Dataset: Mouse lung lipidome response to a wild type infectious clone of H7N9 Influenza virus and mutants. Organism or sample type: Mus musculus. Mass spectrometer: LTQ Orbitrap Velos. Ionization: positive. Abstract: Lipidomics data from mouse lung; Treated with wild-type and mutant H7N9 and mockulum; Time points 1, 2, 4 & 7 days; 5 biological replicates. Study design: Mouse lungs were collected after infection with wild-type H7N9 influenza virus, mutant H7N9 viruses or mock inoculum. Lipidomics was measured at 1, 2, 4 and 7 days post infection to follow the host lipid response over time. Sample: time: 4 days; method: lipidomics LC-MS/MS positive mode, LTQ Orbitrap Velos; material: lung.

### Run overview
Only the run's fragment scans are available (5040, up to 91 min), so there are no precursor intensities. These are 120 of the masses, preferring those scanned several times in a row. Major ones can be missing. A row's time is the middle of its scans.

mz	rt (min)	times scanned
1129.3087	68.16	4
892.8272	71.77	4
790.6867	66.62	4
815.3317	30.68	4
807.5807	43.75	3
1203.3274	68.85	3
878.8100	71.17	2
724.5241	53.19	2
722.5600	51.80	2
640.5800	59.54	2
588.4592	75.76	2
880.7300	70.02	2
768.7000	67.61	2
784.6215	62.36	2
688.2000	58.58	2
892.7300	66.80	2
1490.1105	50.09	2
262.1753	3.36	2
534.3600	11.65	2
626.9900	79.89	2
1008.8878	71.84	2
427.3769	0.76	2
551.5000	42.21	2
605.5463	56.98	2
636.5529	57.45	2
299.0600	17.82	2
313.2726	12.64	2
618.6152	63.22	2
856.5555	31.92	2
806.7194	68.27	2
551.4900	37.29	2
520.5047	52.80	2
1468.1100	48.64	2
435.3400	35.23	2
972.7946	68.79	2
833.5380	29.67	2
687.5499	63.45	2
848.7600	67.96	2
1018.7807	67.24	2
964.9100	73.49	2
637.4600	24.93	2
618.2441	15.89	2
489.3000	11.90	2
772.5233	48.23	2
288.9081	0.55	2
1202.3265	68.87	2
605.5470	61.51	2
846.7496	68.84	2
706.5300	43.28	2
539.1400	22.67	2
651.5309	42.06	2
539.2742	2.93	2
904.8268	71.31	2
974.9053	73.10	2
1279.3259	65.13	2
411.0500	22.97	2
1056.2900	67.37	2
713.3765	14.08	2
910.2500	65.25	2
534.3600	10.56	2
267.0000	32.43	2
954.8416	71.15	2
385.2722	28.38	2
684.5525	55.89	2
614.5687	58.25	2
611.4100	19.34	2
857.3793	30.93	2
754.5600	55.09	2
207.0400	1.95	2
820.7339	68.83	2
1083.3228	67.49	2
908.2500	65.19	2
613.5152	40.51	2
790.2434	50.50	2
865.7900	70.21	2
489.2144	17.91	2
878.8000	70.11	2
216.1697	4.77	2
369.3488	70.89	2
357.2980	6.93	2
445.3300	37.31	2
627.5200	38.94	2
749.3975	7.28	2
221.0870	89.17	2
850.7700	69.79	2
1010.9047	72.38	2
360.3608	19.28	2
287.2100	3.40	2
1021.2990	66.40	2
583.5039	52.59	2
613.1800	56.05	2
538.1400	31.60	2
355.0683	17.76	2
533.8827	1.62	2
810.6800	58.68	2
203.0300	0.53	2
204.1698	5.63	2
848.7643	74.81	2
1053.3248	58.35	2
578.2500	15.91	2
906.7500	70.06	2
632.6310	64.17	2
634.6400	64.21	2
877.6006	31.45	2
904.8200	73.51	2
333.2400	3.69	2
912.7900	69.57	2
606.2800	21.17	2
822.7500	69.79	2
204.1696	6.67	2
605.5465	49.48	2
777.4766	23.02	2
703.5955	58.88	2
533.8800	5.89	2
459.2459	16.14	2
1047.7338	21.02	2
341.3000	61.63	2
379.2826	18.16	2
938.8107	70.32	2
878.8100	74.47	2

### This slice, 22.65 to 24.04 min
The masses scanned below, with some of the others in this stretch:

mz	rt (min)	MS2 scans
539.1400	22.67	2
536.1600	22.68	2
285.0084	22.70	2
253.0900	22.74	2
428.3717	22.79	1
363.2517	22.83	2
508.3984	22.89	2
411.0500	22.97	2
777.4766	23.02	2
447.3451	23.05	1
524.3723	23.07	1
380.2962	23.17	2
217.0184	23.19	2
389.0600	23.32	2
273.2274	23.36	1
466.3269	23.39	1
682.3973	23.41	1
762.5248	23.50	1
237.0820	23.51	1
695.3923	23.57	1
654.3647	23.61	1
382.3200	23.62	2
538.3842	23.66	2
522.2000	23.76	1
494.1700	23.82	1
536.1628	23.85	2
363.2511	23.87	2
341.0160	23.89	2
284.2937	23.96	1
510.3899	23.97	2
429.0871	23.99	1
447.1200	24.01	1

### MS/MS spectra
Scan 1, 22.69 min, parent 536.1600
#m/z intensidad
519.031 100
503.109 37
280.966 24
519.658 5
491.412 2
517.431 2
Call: Likely siloxane background ion. A better scan would help confirm this.

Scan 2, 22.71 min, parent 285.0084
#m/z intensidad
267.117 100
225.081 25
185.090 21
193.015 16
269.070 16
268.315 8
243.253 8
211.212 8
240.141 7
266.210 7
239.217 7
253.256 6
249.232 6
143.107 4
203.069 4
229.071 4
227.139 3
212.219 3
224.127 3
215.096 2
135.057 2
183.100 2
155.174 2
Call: Likely inorganic or metal-containing ion. A better scan would help confirm this.

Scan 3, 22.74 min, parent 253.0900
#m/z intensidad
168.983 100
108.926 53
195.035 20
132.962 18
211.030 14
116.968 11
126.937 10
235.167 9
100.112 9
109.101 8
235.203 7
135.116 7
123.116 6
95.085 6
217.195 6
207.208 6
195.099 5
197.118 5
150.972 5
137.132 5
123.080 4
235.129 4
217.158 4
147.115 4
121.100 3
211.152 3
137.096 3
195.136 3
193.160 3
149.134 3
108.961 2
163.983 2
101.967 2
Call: Low-mass fragments fit 135.116 C10H15+, 123.116 C9H15+, 109.101 C8H13+, 95.085 C7H11+. No confident formula. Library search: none.

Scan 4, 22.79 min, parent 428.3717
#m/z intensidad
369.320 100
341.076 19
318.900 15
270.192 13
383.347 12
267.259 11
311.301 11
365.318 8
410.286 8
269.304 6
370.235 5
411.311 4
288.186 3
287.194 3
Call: Best ion formula, uncertain: C25H50NO4+. A better scan would help confirm this. Some main peaks are unassigned, so the spectrum may be mixed.

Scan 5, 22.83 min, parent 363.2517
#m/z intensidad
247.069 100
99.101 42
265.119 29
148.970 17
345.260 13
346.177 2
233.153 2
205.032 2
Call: The ion is C22H35O4+. A better scan would help confirm this. Some main peaks are unassigned, so the spectrum may be mixed.

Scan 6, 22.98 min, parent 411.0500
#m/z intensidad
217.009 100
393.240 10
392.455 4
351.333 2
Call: Candidate ion formulas, none certain: C12H15N2O14+ 0.18. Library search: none.

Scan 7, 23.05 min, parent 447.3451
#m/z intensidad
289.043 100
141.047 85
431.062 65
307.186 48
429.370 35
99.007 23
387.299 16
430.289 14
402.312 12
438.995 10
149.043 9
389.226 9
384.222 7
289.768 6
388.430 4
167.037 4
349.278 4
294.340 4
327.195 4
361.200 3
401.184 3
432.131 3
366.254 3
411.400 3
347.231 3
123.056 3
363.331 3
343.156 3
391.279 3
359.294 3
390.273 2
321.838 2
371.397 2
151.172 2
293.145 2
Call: Best ion formula, uncertain: C28H47O4+. Some main peaks are unassigned, so the spectrum may be mixed.

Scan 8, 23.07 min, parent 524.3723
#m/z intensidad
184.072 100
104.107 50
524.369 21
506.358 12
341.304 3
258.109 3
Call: Low-mass fragments fit 104.107 C5H14NO+. Possible markers: 104.107 (choline). Candidate ion formulas, none certain: C33H50NO4+ 0.65. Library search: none.

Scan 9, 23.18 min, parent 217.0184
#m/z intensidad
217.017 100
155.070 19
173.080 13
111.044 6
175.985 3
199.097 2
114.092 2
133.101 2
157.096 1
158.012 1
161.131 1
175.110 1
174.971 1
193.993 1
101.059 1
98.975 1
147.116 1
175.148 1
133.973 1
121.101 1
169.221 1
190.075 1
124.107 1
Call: No confident formula. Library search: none.

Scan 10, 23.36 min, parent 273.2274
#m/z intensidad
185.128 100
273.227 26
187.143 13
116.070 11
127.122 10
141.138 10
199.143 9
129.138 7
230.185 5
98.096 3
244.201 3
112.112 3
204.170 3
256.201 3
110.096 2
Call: Ion C13H29N4O2+, likely [M+H]+ of C13H28N4O2; structure open.
Annotated peaks:
- 116.070 C5H10NO2+
- 127.122 C7H15N2+
- 129.138 C7H17N2+
- 141.138 C8H17N2+
- 185.128 C9H17N2O2+ (loss of C4H12N2)
- 187.143 C9H19N2O2+ (loss of C4H10N2)
- 199.143 C10H19N2O2+ (loss of C3H10N2)
- 230.185 C11H24N3O2+ (loss of C2H5N)
- 273.227 C13H29N4O2+ precursor

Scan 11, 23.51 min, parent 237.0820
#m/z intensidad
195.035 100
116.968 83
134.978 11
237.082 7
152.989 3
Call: Likely inorganic or metal-containing ion.

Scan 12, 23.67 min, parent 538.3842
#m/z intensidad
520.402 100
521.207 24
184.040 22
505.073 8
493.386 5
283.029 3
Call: The ion is C27H57NO7P+. A better scan would help confirm this. Some main peaks are unassigned, so the spectrum may be mixed.

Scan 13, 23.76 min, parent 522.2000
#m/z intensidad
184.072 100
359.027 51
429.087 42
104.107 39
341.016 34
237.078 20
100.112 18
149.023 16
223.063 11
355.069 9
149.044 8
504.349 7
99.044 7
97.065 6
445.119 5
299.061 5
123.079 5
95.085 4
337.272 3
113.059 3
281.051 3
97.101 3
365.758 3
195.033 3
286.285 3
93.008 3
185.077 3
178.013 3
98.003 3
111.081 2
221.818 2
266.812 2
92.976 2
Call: Low-mass fragments fit 104.107 C5H14NO+, 100.112 C6H14N+, 99.044 C5H7O2+, 97.065 C6H9O+. Possible markers: 104.107 (choline). No confident formula. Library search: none.

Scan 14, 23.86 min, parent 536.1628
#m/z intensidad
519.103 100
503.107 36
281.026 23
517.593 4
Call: Likely siloxane background ion. A better scan would help confirm this.

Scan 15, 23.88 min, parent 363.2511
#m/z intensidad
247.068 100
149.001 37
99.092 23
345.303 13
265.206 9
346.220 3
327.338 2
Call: The ion is C22H35O4+. A better scan would help confirm this. Some main peaks are unassigned, so the spectrum may be mixed.

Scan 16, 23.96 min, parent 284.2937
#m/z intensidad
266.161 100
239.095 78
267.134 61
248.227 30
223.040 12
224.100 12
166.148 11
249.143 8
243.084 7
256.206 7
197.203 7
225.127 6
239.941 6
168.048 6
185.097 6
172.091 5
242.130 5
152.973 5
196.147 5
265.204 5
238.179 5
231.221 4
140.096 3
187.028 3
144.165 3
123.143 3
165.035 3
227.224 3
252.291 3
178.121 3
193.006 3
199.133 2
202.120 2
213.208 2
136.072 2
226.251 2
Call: Best ion formula, uncertain: C18H38NO+. Some main peaks are unassigned, so the spectrum may be mixed.

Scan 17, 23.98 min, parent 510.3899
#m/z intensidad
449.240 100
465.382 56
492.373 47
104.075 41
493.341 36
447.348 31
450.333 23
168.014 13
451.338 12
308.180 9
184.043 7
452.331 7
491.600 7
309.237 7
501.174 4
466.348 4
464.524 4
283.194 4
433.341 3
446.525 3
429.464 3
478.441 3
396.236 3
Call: Best ion formula, uncertain: C26H57NO6P+.

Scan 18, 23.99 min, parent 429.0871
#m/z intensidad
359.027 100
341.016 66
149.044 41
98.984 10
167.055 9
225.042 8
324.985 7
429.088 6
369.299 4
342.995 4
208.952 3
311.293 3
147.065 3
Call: Likely siloxane background ion.

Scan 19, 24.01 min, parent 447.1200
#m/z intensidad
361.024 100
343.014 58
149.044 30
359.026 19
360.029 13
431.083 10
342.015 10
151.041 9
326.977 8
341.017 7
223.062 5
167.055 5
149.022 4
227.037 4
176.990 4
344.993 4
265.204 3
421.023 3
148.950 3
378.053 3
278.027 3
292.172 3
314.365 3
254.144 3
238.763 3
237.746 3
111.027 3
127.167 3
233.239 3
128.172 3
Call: Low-mass fragments fit 149.044 C5H9O5+. Candidate ion formulas, none certain: C21H23N2O7S+ 0.41. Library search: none.

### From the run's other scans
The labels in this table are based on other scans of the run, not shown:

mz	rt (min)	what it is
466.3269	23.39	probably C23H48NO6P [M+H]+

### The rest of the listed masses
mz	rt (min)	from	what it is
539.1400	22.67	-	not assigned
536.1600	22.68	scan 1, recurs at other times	probably a siloxane background ion (perhaps background, or a peak's tail)
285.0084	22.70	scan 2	probably an inorganic or metal-containing ion
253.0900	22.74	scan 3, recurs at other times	not assigned (perhaps background, or a peak's tail)
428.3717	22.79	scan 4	tentatively C25H50NO4+ (the spectrum may be mixed)
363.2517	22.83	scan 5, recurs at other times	probably C22H35O4+ (the spectrum may be mixed) (perhaps background, or a peak's tail)
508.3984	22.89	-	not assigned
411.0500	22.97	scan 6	not assigned
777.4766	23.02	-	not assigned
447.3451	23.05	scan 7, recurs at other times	tentatively C28H47O4+ (the spectrum may be mixed) (perhaps background, or a peak's tail)
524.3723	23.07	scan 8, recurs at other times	not assigned (perhaps background, or a peak's tail)
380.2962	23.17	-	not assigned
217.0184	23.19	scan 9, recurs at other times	not assigned (perhaps background, or a peak's tail)
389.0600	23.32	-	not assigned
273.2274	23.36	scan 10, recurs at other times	probably C13H28N4O2 [M+H]+ (perhaps background, or a peak's tail)
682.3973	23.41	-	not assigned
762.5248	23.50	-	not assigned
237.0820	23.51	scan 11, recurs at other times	probably an inorganic or metal-containing ion (perhaps background, or a peak's tail)
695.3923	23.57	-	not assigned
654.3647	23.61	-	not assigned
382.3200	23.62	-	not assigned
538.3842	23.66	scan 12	probably C27H57NO7P+ (the spectrum may be mixed)
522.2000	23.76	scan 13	not assigned
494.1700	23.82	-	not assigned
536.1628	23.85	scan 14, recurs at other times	probably a siloxane background ion (perhaps background, or a peak's tail)
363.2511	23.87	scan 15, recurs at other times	probably C22H35O4+ (the spectrum may be mixed) (perhaps background, or a peak's tail)
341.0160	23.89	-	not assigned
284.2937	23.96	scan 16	tentatively C18H38NO+ (the spectrum may be mixed)
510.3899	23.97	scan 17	tentatively C26H57NO6P+
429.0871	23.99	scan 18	probably a siloxane background ion
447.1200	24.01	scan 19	not assigned